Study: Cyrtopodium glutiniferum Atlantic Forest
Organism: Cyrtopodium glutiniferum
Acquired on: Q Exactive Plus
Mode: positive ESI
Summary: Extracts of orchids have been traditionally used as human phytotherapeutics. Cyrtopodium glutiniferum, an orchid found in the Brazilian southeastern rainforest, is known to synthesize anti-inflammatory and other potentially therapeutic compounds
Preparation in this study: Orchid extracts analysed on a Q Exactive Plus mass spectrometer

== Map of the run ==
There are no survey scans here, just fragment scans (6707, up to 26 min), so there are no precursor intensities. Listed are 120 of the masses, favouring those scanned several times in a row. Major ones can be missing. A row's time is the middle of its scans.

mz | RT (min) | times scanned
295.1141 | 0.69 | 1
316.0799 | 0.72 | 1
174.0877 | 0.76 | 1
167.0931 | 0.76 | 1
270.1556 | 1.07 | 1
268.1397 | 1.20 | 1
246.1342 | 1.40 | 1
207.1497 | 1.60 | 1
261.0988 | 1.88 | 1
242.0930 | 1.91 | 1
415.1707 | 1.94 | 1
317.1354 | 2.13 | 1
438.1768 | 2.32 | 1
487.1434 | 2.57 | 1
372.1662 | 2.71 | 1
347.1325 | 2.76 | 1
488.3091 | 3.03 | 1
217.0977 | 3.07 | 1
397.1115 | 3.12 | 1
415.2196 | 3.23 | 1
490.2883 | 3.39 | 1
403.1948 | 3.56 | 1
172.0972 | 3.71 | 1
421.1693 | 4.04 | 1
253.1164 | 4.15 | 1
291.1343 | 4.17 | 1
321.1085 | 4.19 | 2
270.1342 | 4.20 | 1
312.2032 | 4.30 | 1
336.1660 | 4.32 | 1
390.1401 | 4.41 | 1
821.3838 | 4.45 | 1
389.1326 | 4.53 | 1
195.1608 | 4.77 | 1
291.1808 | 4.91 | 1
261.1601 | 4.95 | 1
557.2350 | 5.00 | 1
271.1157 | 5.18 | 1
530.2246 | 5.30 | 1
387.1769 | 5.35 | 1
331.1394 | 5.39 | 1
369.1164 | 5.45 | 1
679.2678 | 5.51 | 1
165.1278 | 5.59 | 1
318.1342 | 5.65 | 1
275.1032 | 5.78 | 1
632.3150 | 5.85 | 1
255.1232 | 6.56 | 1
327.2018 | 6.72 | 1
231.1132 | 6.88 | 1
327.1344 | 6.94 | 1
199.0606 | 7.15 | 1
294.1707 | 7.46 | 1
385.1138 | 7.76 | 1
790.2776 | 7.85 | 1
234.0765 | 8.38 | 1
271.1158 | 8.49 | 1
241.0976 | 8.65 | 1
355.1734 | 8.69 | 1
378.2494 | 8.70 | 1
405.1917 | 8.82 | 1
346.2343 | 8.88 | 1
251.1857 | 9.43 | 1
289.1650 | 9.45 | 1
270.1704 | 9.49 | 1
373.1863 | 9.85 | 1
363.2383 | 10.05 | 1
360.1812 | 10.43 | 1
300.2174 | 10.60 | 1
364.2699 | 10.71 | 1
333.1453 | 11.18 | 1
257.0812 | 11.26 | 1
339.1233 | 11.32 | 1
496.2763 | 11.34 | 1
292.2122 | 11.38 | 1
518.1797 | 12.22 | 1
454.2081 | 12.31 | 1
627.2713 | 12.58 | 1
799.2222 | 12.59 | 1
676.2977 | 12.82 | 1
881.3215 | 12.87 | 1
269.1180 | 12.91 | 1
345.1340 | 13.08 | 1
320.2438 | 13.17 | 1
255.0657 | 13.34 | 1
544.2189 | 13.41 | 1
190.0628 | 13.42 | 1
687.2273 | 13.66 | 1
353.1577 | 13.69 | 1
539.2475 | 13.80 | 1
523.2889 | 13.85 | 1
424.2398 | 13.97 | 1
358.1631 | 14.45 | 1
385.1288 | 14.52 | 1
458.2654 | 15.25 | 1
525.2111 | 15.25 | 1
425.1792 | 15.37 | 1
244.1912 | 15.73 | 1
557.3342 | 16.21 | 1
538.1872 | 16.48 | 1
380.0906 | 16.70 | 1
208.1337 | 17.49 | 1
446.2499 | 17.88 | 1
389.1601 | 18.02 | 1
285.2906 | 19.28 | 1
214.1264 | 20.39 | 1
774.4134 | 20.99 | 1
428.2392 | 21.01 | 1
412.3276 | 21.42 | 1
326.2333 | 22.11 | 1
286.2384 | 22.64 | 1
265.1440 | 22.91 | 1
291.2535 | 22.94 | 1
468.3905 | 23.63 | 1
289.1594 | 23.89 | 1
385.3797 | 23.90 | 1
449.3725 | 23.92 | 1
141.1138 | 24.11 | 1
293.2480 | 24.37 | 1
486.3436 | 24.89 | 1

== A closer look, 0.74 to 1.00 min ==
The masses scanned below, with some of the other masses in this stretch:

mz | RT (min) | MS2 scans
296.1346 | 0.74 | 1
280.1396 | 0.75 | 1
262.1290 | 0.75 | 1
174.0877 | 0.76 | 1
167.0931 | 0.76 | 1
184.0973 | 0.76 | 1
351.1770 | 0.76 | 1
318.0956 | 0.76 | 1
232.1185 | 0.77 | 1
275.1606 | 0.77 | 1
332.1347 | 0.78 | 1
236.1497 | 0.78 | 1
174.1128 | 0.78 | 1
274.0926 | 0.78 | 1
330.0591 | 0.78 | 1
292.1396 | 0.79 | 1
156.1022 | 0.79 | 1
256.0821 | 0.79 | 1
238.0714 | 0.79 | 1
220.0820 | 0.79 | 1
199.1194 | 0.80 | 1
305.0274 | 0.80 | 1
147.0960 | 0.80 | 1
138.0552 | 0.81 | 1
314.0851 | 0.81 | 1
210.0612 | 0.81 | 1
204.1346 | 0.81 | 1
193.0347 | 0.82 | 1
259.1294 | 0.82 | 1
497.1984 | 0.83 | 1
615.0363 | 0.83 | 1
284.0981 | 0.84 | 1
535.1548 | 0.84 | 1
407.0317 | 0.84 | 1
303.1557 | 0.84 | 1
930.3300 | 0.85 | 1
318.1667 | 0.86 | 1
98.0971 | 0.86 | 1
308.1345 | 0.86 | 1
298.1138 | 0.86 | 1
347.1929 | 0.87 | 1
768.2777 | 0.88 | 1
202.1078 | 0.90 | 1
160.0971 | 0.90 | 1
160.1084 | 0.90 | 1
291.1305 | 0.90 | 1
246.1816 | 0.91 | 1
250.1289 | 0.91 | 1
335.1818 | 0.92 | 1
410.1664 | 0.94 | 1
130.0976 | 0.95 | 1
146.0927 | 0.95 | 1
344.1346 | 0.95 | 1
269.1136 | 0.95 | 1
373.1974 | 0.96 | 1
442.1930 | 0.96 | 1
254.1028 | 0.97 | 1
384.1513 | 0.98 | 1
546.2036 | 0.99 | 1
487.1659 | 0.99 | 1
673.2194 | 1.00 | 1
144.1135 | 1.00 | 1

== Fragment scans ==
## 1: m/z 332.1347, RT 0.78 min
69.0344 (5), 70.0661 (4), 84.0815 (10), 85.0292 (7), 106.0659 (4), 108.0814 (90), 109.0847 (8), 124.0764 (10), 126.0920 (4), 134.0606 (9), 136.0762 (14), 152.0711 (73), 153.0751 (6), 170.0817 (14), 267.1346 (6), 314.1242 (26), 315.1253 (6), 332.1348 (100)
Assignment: Tentatively Pyridoxine + O-Hex, Cc1ncc(COC2OC(CO)C(O)C(O)C2O)c(CO)c1O or a related isomer (C14H21NO8, [M+H]+). Class: Pyridines and derivatives.
Candidates for C14H21NO8 [M+H]+, with the chance of each: Pyridoxine + O-Hex, Cc1ncc(COC2OC(CO)C(O)C(O)C2O)c(CO)c1O: 24% | Cc1ncc(COCC2OC(O)C(O)C(O)C2O)c(CO)c1O: 6% | Cc1ncc(COC2(CO)OC(CO)C(O)C2O)c(CO)c1O: 4% | something else: 66%
Peak assignments: 69.0344 = C4H5O+ | 70.0661 = C4H8N+ | 84.0815 = C5H10N+ | 85.0292 = C4H5O2+ | 106.0659 = C7H8N+ | 108.0814 = C7H10N+ | 124.0764 = C7H10NO+ | 126.0920 = C7H12NO+ | 134.0606 = C8H8NO+ (C6H14O7 lost) | 136.0762 = C8H10NO+ (C6H12O7 lost) | 152.0711 = C8H10NO2+ (C6H12O6 lost) | 170.0817 = C8H12NO3+ (C6H10O5 lost) | 332.1348 = C14H22NO8+ precursor

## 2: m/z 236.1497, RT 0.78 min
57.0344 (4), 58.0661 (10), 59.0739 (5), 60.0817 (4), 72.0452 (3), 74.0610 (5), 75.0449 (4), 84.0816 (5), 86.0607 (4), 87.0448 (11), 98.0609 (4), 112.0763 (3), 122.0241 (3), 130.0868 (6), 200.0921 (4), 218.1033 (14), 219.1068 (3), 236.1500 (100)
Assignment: Ion C10H22NO5+, likely [M+H]+ of C10H21NO5; structure open. A better scan would help confirm this.
Peak assignments: 57.0344 = C3H5O+ (C7H17NO4 lost) | 58.0661 = C3H8N+ (C7H14O5 lost) | 60.0817 = C3H10N+ (C7H12O5 lost) | 72.0452 = C3H6NO+ (C7H16O4 lost) | 74.0610 = C3H8NO+ (C7H14O4 lost) | 75.0449 = C3H7O2+ (C7H15NO3 lost) | 84.0816 = C5H10N+ (C5H12O5 lost) | 86.0607 = C4H8NO+ (C6H14O4 lost) | 87.0448 = C4H7O2+ (C6H15NO3 lost) | 98.0609 = C5H8NO+ | 112.0763 = C6H10NO+ | 130.0868 = C6H12NO2+ (C4H10O3 lost) | 236.1500 = C10H22NO5+ precursor

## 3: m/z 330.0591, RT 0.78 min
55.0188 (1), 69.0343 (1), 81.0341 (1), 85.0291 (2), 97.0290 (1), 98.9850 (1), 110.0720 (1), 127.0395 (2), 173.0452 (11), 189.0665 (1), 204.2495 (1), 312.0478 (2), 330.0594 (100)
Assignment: Ion formula C11H17KNO8+; adduct and structure open. This ion alone may not settle the call.
Peak assignments: 55.0188 = C3H3O+ | 69.0343 = C4H5O+ | 81.0341 = C5H5O+ | 85.0291 = C4H5O2+ | 97.0290 = C5H5O2+ | 98.9850 = C2H4KO2+ | 127.0395 = C6H7O3+ | 173.0452 = C7H9O5+ (C4H8KNO3 lost) | 330.0594 = C11H17KNO8+ precursor

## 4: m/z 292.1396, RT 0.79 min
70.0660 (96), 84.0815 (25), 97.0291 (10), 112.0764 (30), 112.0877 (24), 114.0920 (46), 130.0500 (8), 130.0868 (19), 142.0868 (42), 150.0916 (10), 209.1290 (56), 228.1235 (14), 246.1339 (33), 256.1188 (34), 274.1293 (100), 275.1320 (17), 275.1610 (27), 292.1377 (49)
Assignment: Ion formula C12H22NO7+; adduct and structure open.
Peak assignments: 70.0660 = C4H8N+ | 84.0815 = C5H10N+ | 97.0291 = C5H5O2+ (C7H17NO5 lost) | 112.0764 = C6H10NO+ (C6H12O6 lost) | 114.0920 = C6H12NO+ (C6H10O6 lost) | 130.0500 = C5H8NO3+ (C7H14O4 lost) | 130.0868 = C6H12NO2+ (C6H10O5 lost) | 142.0868 = C7H12NO2+ (C5H10O5 lost) | 150.0916 = C9H12NO+ | 228.1235 = C11H18NO4+ (CH2O2 + H2O lost) | 256.1188 = C12H18NO5+ (2 H2O lost) | 274.1293 = C12H20NO6+ (H2O lost) | 292.1377 = C12H22NO7+ precursor

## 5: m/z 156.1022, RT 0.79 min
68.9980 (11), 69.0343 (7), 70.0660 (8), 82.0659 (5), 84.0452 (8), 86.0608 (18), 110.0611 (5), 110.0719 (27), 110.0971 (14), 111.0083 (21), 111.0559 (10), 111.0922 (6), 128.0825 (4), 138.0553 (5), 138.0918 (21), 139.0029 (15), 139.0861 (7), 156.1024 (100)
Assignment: Ion C8H14NO2+, likely [M+H]+ of C8H13NO2; structure open.
Peak assignments: 68.9980 = C3HO2+ (C5H13N lost) | 69.0343 = C4H5O+ (C4H9NO lost) | 70.0660 = C4H8N+ (C4H6O2 lost) | 82.0659 = C5H8N+ (C3H6O2 lost) | 84.0452 = C4H6NO+ (C4H8O lost) | 86.0608 = C4H8NO+ (C4H6O lost) | 110.0611 = C6H8NO+ (C2H6O lost) | 110.0971 = C7H12N+ (CH2O2 lost) | 138.0918 = C8H12NO+ (H2O lost) | 156.1024 = C8H14NO2+ precursor

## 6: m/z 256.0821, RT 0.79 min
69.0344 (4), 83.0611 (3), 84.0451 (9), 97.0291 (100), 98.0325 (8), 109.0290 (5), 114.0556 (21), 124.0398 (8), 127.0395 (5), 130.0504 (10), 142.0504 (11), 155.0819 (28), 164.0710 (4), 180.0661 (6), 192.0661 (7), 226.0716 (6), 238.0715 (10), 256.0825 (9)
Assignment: Ion formula C11H14NO6+; adduct and structure open. Class: Carboxylic acids and derivatives.
Peak assignments: 84.0451 = C4H6NO+ (C7H8O5 lost) | 97.0291 = C5H5O2+ (C6H9NO4 lost) | 109.0290 = C6H5O2+ (C5H9NO4 lost) | 114.0556 = C5H8NO2+ (C6H6O4 lost) | 124.0398 = C6H6NO2+ (C5H8O4 lost) | 127.0395 = C6H7O3+ (C5H7NO3 lost) | 130.0504 = C5H8NO3+ (C6H6O3 lost) | 142.0504 = C6H8NO3+ (C5H6O3 lost) | 180.0661 = C9H10NO3+ (C2H4O3 lost) | 192.0661 = C10H10NO3+ (CH2O2 + H2O lost) | 226.0716 = C10H12NO5+ (CH2O lost) | 238.0715 = C11H12NO5+ (H2O lost) | 256.0825 = C11H14NO6+ precursor

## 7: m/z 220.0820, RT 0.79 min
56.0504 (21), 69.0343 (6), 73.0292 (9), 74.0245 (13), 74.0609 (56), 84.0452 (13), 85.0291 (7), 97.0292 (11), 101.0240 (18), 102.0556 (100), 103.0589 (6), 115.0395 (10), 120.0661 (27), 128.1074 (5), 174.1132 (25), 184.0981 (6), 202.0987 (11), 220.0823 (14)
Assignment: [M+H]+ of C8H13NO6. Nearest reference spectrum O-succinyl-homoserine, NC(CCOC(=O)CCC(=O)O)C(=O)O; the fit is partial, so an isomer is as likely. Belongs to Organic acids and derivatives > Carboxylic acids and derivatives.
Peak assignments: 56.0504 = C3H6N+ (C5H8O6 lost) | 73.0292 = C3H5O2+ (C5H9NO4 lost) | 74.0245 = C2H4NO2+ (C6H10O4 lost) | 74.0609 = C3H8NO+ (C5H6O5 lost) | 84.0452 = C4H6NO+ (C4H8O5 lost) | 101.0240 = C4H5O3+ (C4H9NO3 lost) | 102.0556 = C4H8NO2+ (C4H6O4 lost) | 120.0661 = C4H10NO3+ (C4H4O3 lost) | 220.0823 = C8H14NO6+ precursor

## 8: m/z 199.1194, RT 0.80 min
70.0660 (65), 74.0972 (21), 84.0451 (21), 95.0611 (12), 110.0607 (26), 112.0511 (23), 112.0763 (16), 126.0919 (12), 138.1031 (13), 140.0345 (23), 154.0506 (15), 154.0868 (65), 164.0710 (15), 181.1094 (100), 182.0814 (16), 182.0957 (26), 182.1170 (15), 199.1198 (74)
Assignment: Ion formula C8H15N4O2+; adduct and structure open.
Peak assignments: 70.0660 = C4H8N+ (C4H7N3O2 lost) | 74.0972 = C4H12N+ (C4H3N3O2 lost) | 84.0451 = C4H6NO+ (C4H9N3O lost) | 95.0611 = C5H7N2+ (C3H8N2O2 lost) | 110.0607 = C6H8NO+ (C2H7N3O lost) | 112.0511 = C4H6N3O+ (C4H9NO lost) | 112.0763 = C6H10NO+ (C2H5N3O lost) | 126.0919 = C7H12NO+ (CH3N3O lost) | 138.1031 = C7H12N3+ (CH3NO2 lost) | 181.1094 = C8H13N4O+ (H2O lost) | 182.1170 = C8H14N4O+• | 199.1198 = C8H15N4O2+ precursor

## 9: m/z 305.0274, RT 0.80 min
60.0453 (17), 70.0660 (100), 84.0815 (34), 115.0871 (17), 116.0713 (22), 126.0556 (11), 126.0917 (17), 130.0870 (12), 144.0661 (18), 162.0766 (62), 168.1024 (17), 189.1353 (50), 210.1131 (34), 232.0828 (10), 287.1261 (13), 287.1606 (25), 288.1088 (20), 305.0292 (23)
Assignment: Small ions: 144.0661 C6H10NO3+, 126.0556 C6H8NO2+, 84.0815 C5H10N+, 70.0660 C4H8N+.

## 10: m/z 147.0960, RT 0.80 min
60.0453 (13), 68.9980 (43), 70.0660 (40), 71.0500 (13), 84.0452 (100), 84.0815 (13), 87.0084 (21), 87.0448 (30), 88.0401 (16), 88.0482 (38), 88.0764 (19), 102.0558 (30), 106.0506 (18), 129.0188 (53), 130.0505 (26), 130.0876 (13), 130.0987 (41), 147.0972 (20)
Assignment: Tentatively 4-guanidinobutanoic acid, NC(N)=NCCCC(=O)O (C5H11N3O2, [M+H]+). Class: Carboxylic acids and derivatives. What was isolated is the M+1 isotope of that ion.

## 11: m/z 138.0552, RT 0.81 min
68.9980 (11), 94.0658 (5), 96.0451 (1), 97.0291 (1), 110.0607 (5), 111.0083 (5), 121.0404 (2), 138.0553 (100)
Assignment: Tentative composition C7H8NO2+.
Peak assignments: 68.9980 = C3HO2+ (C4H7N lost) | 94.0658 = C6H8N+ (CO2 lost) | 96.0451 = C5H6NO+ (C2H2O lost) | 97.0291 = C5H5O2+ (C2H3N lost) | 110.0607 = C6H8NO+ (CO lost) | 138.0553 = C7H8NO2+ precursor

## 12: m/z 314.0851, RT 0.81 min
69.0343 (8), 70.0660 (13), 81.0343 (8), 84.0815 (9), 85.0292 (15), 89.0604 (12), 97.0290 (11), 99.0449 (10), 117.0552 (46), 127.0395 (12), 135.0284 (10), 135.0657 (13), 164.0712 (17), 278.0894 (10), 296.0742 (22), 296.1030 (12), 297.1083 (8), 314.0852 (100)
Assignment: Ion formula C11H17NNaO8+; adduct and structure open. This ion alone may not settle the call.
Peak assignments: 69.0343 = C4H5O+ | 70.0660 = C4H8N+ | 81.0343 = C5H5O+ | 84.0815 = C5H10N+ | 85.0292 = C4H5O2+ | 89.0604 = C4H9O2+ | 97.0290 = C5H5O2+ | 99.0449 = C5H7O2+ | 117.0552 = C5H9O3+ (C6H8NNaO5 lost) | 127.0395 = C6H7O3+ (C5H10NNaO5 lost) | 135.0657 = C5H11O4+ (C6H6NNaO4 lost) | 164.0712 = C9H10NO2+ | 278.0894 = C10H16NO8+ (CHNa lost) | 314.0852 = C11H17NNaO8+ precursor

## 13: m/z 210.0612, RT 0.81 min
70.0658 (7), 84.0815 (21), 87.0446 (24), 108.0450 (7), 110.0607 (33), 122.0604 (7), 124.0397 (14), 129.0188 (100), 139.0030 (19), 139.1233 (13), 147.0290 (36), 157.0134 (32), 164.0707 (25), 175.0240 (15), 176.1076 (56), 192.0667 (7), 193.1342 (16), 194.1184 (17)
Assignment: Ion formula C6H12NO7+; adduct and structure open. A better scan would help confirm this.
Peak assignments: 87.0446 = C4H7O2+ (C2H5NO5 lost) | 129.0188 = C5H5O4+ | 147.0290 = C5H7O5+ (CH5NO2 lost) | 157.0134 = C6H5O5+ (2 H2O + NH3 lost) | 175.0240 = C6H7O6+ (H2O + NH3 lost)

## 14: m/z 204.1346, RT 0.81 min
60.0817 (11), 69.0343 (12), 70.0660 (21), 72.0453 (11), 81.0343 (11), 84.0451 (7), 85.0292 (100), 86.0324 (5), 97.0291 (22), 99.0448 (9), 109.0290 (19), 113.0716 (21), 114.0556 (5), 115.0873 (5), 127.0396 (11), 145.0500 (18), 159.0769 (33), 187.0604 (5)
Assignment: Formula only (level 4): C8H17N3O3, [M+H]+.
Peak assignments: 60.0817 = C3H10N+ (C5H8N2O3 lost) | 69.0343 = C4H5O+ (C4H13N3O2 lost) | 70.0660 = C4H8N+ (C4H10N2O3 lost) | 72.0453 = C3H6NO+ (C5H12N2O2 lost) | 81.0343 = C5H5O+ | 84.0451 = C4H6NO+ (C4H12N2O2 lost) | 85.0292 = C4H5O2+ (C4H13N3O lost) | 97.0291 = C5H5O2+ | 99.0448 = C5H7O2+ (C3H11N3O lost) | 109.0290 = C6H5O2+ | 113.0716 = C5H9N2O+ (C3H9NO2 lost) | 114.0556 = C5H8NO2+ (C3H10N2O lost) | 115.0873 = C5H11N2O+ (C3H7NO2 lost) | 159.0769 = C6H11N2O3+ (C2H7N lost)

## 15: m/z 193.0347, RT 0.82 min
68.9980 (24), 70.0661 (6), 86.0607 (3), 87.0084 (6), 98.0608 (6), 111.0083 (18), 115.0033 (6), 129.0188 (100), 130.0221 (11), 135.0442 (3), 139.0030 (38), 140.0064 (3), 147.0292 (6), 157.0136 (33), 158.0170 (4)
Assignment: [M+H]+, C6H8O7, O=C(O)CC(O)(CC(=O)O)C(=O)O, Citric acid [level 2]. (Organic acids and derivatives / Carboxylic acids and derivatives).
Peak assignments: 68.9980 = C3HO2+ (C3H8O5 lost) | 87.0084 = C3H3O3+ (C3H6O4 lost) | 111.0083 = C5H3O3+ | 115.0033 = C4H3O4+ (C2H6O3 lost) | 129.0188 = C5H5O4+ (CH2O2 + H2O lost) | 147.0292 = C5H7O5+ (CH2O2 lost) | 157.0136 = C6H5O5+ (2 H2O lost)

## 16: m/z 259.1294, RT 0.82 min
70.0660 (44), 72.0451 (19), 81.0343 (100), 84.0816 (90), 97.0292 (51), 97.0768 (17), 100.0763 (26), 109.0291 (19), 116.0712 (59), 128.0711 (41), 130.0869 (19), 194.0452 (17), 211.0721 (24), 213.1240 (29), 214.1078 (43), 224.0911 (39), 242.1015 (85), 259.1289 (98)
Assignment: Ion formula C11H19N2O5+; adduct and structure open. Class: Carboxylic acids and derivatives.
Candidates for C11H15NO5 [M+NH4]+, with the chance of each: O=C(O)CCCC(NCc1ccco1)C(=O)O: 19% | CC(=O)OC(C)C(NCc1ccco1)C(=O)O: 3% | something else: 78%
Peak assignments: 70.0660 = C4H8N+ (C7H11NO5 lost) | 72.0451 = C3H6NO+ (C8H13NO4 lost) | 81.0343 = C5H5O+ (C6H14N2O4 lost) | 84.0816 = C5H10N+ (C6H9NO5 lost) | 97.0292 = C5H5O2+ (C6H14N2O3 lost) | 97.0768 = C5H9N2+ (C6H10O5 lost) | 100.0763 = C5H10NO+ (C6H9NO4 lost) | 109.0291 = C6H5O2+ (C5H14N2O3 lost) | 116.0712 = C5H10NO2+ (C6H9NO3 lost) | 128.0711 = C6H10NO2+ (C5H9NO3 lost) | 130.0869 = C6H12NO2+ (C5H7NO3 lost) | 211.0721 = C9H11N2O4+ | 213.1240 = C10H17N2O3+ (CH2O2 lost) | 214.1078 = C10H16NO4+ (CH3NO lost) | 259.1289 = C11H19N2O5+ precursor

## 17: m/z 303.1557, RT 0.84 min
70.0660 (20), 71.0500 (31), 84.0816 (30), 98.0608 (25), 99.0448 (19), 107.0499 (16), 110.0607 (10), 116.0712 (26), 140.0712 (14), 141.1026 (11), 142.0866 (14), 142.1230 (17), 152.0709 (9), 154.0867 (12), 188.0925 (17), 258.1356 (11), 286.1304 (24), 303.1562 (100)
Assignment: Ion C13H23N2O6+, likely [M+H]+ of C13H22N2O6; structure open.
Peak assignments: 70.0660 = C4H8N+ | 71.0500 = C4H7O+ | 84.0816 = C5H10N+ | 98.0608 = C5H8NO+ | 99.0448 = C5H7O2+ | 107.0499 = C7H7O+ (C6H16N2O5 lost) | 110.0607 = C6H8NO+ (C7H15NO5 lost) | 116.0712 = C5H10NO2+ (C8H13NO4 lost) | 140.0712 = C7H10NO2+ (C6H13NO4 lost) | 141.1026 = C7H13N2O+ (C6H10O5 lost) | 142.0866 = C7H12NO2+ (C6H11NO4 lost) | 142.1230 = C8H16NO+ (C5H7NO5 lost) | 152.0709 = C8H10NO2+ (C5H13NO4 lost) | 154.0867 = C8H12NO2+ (C5H11NO4 lost) | 188.0925 = C8H14NO4+ (C5H9NO2 lost) | 258.1356 = C12H20NO5+ (CH3NO lost) | 286.1304 = C13H20NO6+ (NH3 lost) | 303.1562 = C13H23N2O6+ precursor

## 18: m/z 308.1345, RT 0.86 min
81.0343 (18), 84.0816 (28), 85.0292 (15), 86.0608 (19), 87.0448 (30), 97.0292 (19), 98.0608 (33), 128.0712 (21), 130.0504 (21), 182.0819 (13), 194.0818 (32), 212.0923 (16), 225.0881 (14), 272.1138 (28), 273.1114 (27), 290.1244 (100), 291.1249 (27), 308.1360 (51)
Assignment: Tentative composition C12H22NO8+.
Peak assignments: 81.0343 = C5H5O+ | 84.0816 = C5H10N+ | 85.0292 = C4H5O2+ | 86.0608 = C4H8NO+ | 87.0448 = C4H7O2+ | 97.0292 = C5H5O2+ | 98.0608 = C5H8NO+ | 128.0712 = C6H10NO2+ (C6H12O6 lost) | 130.0504 = C5H8NO3+ (C7H14O5 lost) | 182.0819 = C9H12NO3+ | 194.0818 = C10H12NO3+ | 212.0923 = C10H14NO4+ | 272.1138 = C12H18NO6+ (2 H2O lost) | 290.1244 = C12H20NO7+ (H2O lost) | 308.1360 = C12H22NO8+ precursor

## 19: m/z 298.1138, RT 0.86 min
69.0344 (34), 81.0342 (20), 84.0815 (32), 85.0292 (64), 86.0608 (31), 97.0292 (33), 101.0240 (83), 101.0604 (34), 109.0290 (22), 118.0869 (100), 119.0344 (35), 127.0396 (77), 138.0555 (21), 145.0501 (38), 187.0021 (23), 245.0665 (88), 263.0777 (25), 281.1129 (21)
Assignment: Ion formula C10H20NO9+; adduct and structure open.
Peak assignments: 69.0344 = C4H5O+ | 81.0342 = C5H5O+ | 85.0292 = C4H5O2+ | 97.0292 = C5H5O2+ | 101.0240 = C4H5O3+ (C6H15NO6 lost) | 101.0604 = C5H9O2+ (C5H11NO7 lost) | 109.0290 = C6H5O2+ | 119.0344 = C4H7O4+ (C6H13NO5 lost) | 127.0396 = C6H7O3+ | 145.0501 = C6H9O4+ (C4H11NO5 lost) | 245.0665 = C10H13O7+ (2 H2O + NH3 lost) | 263.0777 = C10H15O8+ (H2O + NH3 lost)

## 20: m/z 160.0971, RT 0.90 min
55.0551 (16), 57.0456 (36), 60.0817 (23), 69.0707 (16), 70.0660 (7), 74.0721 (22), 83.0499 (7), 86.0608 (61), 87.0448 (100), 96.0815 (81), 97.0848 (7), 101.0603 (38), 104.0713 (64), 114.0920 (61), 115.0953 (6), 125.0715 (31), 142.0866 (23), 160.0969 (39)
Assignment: Ion C7H14NO3+, likely [M+H]+ of C7H13NO3; structure open.
Peak assignments: 55.0551 = C4H7+ (C3H7NO3 lost) | 60.0817 = C3H10N+ (C4H4O3 lost) | 69.0707 = C5H9+ (C2H5NO3 lost) | 70.0660 = C4H8N+ (C3H6O3 lost) | 83.0499 = C5H7O+ (C2H7NO2 lost) | 86.0608 = C4H8NO+ (C3H6O2 lost) | 87.0448 = C4H7O2+ (C3H7NO lost) | 96.0815 = C6H10N+ (CH2O2 + H2O lost) | 101.0603 = C5H9O2+ (C2H5NO lost) | 104.0713 = C4H10NO2+ (C3H4O lost) | 114.0920 = C6H12NO+ (CH2O2 lost) | 142.0866 = C7H12NO2+ (H2O lost) | 160.0969 = C7H14NO3+ precursor

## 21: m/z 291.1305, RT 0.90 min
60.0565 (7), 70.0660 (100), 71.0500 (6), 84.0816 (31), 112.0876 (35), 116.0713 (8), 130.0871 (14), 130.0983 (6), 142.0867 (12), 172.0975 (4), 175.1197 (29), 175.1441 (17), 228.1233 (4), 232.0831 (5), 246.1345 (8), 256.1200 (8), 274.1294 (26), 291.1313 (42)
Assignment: Ion C10H19N4O6+, likely [M+H]+ of C10H18N4O6; structure open. Class: Carboxylic acids and derivatives.
Candidates for C10H18N4O6 [M+H]+, with the chance of each: Argininosuccinic acid, N=C(NCCCC(N)C(=O)O)NC(CC(=O)O)C(=O)O: 16% | N2-(3-Carboxy-2-hydroxy-1-oxopropyl)arginine, N=C(N)NCCCC(NC(=O)C(O)CC(=O)O)C(=O)O: 8% | N=C(N)NCCCC(NC(=O)CC(O)C(=O)O)C(=O)O: 7% | something else: 69%
Peak assignments: 70.0660 = C4H8N+ | 71.0500 = C4H7O+ | 84.0816 = C5H10N+ | 112.0876 = C5H10N3+ (C5H9NO6 lost) | 116.0713 = C5H10NO2+ (C5H9N3O4 lost) | 130.0871 = C6H12NO2+ (C4H7N3O4 lost) | 130.0983 = C5H12N3O+ (C5H7NO5 lost) | 142.0867 = C7H12NO2+ (C3H7N3O4 lost) | 172.0975 = C8H14NO3+ (C2H5N3O3 lost) | 175.1197 = C6H15N4O2+ (C4H4O4 lost) | 175.1441 = C8H19N2O2+ (C2N2O4 lost) | 232.0831 = C9H14NO6+ (CH5N3 lost) | 274.1294 = C10H18N4O5+• | 291.1313 = C10H19N4O6+ precursor

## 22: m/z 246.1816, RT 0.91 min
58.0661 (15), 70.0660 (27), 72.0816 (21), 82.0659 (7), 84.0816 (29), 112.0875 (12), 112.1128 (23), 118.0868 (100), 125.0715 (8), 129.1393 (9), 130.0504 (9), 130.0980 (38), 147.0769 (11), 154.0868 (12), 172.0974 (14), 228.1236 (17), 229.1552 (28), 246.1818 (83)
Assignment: Tentative composition C11H24N3O3+.
Candidates for C11H23N3O3 [M+H]+, with the chance of each: N8-succinylspermidine, NCCCNCCCCNC(=O)CCC(=O)O: 18% | something else: 82%
Peak assignments: 58.0661 = C3H8N+ (C8H16N2O3 lost) | 70.0660 = C4H8N+ (C7H16N2O3 lost) | 72.0816 = C4H10N+ (C7H14N2O3 lost) | 82.0659 = C5H8N+ (C6H16N2O3 lost) | 84.0816 = C5H10N+ (C6H14N2O3 lost) | 112.0875 = C5H10N3+ (C6H14O3 lost) | 112.1128 = C7H14N+ (C4H10N2O3 lost) | 118.0868 = C5H12NO2+ (C6H12N2O lost) | 125.0715 = C6H9N2O+ | 129.1393 = C7H17N2+ (C4H7NO3 lost) | 130.0504 = C5H8NO3+ (C6H16N2 lost) | 130.0980 = C5H12N3O+ (C6H12O2 lost) | 147.0769 = C5H11N2O3+ (C6H13N lost) | 154.0868 = C8H12NO2+ | 172.0974 = C8H14NO3+ (C3H10N2 lost) | 229.1552 = C11H21N2O3+ (NH3 lost) | 246.1818 = C11H24N3O3+ precursor

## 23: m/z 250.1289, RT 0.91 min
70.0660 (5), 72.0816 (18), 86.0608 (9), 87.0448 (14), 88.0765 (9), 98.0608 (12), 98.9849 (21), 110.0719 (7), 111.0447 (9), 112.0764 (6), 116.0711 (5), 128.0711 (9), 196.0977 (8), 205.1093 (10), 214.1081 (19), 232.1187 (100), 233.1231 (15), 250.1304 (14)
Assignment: Ion C10H20NO6+, likely [M+H]+ of C10H19NO6; structure open.
Peak assignments: 70.0660 = C4H8N+ (C6H12O6 lost) | 72.0816 = C4H10N+ (C6H10O6 lost) | 86.0608 = C4H8NO+ (C6H12O5 lost) | 87.0448 = C4H7O2+ (C6H13NO4 lost) | 88.0765 = C4H10NO+ (C6H10O5 lost) | 98.0608 = C5H8NO+ (C5H12O5 lost) | 111.0447 = C6H7O2+ | 112.0764 = C6H10NO+ (C4H10O5 lost) | 116.0711 = C5H10NO2+ (C5H10O4 lost) | 128.0711 = C6H10NO2+ (C4H10O4 lost) | 196.0977 = C10H14NO3+ (3 H2O lost) | 214.1081 = C10H16NO4+ (2 H2O lost) | 232.1187 = C10H18NO5+ (H2O lost) | 250.1304 = C10H20NO6+ precursor

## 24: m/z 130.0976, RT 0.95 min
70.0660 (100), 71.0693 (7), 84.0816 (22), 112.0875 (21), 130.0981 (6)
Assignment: Ion C5H12N3O+, likely [M+H]+ of C5H11N3O; structure open.
Candidates for C5H11N3O [M+H]+, with the chance of each: 4-guanidinobutanal, N=C(N)NCCCC=O: 30% | 2-hydroxypyrrolidine-1-carboximidamide, N=C(N)N1CCCC1O: 15% | something else: 55%
Peak assignments: 70.0660 = C4H8N+ (CH4N2O lost) | 112.0875 = C5H10N3+ (H2O lost) | 130.0981 = C5H12N3O+ precursor

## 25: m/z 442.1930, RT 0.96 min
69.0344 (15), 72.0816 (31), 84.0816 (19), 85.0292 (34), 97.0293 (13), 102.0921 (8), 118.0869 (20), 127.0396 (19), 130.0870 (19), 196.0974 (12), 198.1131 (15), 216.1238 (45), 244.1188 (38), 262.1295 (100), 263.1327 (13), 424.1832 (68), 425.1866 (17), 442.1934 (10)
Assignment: Ion formula C17H32NO12+; adduct and structure open.
Peak assignments: 69.0344 = C4H5O+ | 72.0816 = C4H10N+ | 84.0816 = C5H10N+ | 85.0292 = C4H5O2+ | 97.0293 = C5H5O2+ | 102.0921 = C5H12NO+ | 118.0869 = C5H12NO2+ | 127.0396 = C6H7O3+ | 130.0870 = C6H12NO2+ | 196.0974 = C10H14NO3+ | 198.1131 = C10H16NO3+ | 216.1238 = C10H18NO4+ | 244.1188 = C11H18NO5+ (C6H14O7 lost) | 262.1295 = C11H20NO6+ (C6H12O6 lost) | 424.1832 = C17H30NO11+ (H2O lost) | 442.1934 = C17H32NO12+ precursor

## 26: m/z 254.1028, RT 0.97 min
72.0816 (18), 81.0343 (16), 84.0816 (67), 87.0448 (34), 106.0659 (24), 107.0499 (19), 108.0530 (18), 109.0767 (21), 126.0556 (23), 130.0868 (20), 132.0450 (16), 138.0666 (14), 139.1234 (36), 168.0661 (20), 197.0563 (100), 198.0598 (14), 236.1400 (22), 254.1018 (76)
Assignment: Small ions: 168.0661 C8H10NO3+, 138.0666 C6H8N3O+, 130.0868 C6H12NO2+, 126.0556 C6H8NO2+, 109.0767 C6H9N2+, 107.0499 C7H7O+, 106.0659 C7H8N+, 87.0448 C4H7O2+, 84.0816 C5H10N+, 81.0343 C5H5O+, 72.0816 C4H10N+.

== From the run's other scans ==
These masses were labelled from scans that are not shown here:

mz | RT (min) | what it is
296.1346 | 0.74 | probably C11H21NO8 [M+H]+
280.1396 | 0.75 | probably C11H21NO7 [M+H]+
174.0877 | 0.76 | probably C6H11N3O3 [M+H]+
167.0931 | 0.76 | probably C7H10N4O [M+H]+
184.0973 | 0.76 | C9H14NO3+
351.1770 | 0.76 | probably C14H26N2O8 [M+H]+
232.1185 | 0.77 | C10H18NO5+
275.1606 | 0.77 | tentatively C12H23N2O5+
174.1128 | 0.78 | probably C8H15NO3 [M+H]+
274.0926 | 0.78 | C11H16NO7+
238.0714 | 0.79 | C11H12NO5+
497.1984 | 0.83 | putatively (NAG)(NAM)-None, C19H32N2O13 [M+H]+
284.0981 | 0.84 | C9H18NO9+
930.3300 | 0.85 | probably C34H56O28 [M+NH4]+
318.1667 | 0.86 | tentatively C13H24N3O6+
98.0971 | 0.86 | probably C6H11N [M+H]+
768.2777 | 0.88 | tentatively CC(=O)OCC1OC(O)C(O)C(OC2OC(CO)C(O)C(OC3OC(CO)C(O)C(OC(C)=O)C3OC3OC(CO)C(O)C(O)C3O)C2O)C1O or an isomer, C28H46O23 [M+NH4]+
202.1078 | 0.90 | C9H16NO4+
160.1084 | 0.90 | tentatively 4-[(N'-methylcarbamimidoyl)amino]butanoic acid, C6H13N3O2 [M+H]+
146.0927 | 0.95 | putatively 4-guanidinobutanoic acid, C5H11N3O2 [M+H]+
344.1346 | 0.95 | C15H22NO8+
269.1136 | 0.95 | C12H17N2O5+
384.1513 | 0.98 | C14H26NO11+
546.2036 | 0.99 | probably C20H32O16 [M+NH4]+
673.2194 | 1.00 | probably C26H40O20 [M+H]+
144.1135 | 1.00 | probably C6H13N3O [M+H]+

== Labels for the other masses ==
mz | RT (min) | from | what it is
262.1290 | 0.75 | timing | probably [M+H-H2O]+ of the molecule that gives 280.1396 (C11H21NO7)
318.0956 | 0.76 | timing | probably [M+K]+ of the molecule that gives 280.1396 (C11H21NO7)
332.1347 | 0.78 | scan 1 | tentatively Pyridoxine + O-Hex or an isomer, C14H21NO8 [M+H]+
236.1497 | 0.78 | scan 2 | probably C10H21NO5 [M+H]+
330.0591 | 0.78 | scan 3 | probably C11H17KNO8+
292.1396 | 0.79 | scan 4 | C12H22NO7+
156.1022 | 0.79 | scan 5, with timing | probably [M+H-H2O]+ of the molecule that gives 174.1128 (C8H15NO3)
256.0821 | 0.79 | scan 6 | C11H14NO6+
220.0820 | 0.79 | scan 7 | tentatively O-succinyl-homoserine or an isomer, C8H13NO6 [M+H]+
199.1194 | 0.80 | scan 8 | C8H15N4O2+
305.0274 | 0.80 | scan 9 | unknown
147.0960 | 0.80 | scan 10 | perhaps an isotope peak of C5H12N3O2+
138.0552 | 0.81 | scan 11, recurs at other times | tentatively C7H8NO2+ (perhaps background, or a peak's tail)
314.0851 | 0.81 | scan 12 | probably C11H17NNaO8+
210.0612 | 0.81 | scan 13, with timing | probably [M+NH4]+ of the molecule that gives 193.0347 (putatively Citric acid)
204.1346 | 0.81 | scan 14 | probably C8H17N3O3 [M+H]+
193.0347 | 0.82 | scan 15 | putatively Citric acid, C6H8O7 [M+H]+
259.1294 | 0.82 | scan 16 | C11H19N2O5+
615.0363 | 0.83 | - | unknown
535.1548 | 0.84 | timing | probably [M+K]+ of the molecule that gives 497.1984 (putatively (NAG)(NAM)-None)
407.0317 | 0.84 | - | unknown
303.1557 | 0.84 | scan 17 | probably C13H22N2O6 [M+H]+
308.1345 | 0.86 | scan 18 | tentatively C12H22NO8+
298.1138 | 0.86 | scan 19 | C10H20NO9+
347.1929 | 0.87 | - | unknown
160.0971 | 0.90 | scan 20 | probably C7H13NO3 [M+H]+
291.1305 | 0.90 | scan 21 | probably C10H18N4O6 [M+H]+
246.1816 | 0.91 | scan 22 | tentatively C11H24N3O3+
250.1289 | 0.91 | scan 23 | probably C10H19NO6 [M+H]+
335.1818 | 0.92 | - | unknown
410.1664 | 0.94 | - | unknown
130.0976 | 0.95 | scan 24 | probably C5H11N3O [M+H]+
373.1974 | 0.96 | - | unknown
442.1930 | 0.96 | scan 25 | C17H32NO12+
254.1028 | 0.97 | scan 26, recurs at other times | unknown (perhaps background, or a peak's tail)
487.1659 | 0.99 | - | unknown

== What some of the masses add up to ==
- At 0.75 min, 3 masses probably come from one molecule, C11H21NO7: 280.1396 [M+H]+, 318.0956 [M+K]+ and 262.1290 [M+H-H2O]+.
- At 0.78 min, 2 masses probably come from one molecule, C8H15NO3: 174.1128 [M+H]+ and 156.1022 [M+H-H2O]+.
- At 0.82 min, 2 masses probably come from one molecule, putatively Citric acid (C6H8O7): 193.0347 [M+H]+ and 210.0612 [M+NH4]+.
- At 0.83 min, 2 masses probably come from one molecule, putatively (NAG)(NAM)-None (C19H32N2O13): 497.1984 [M+H]+ and 535.1548 [M+K]+.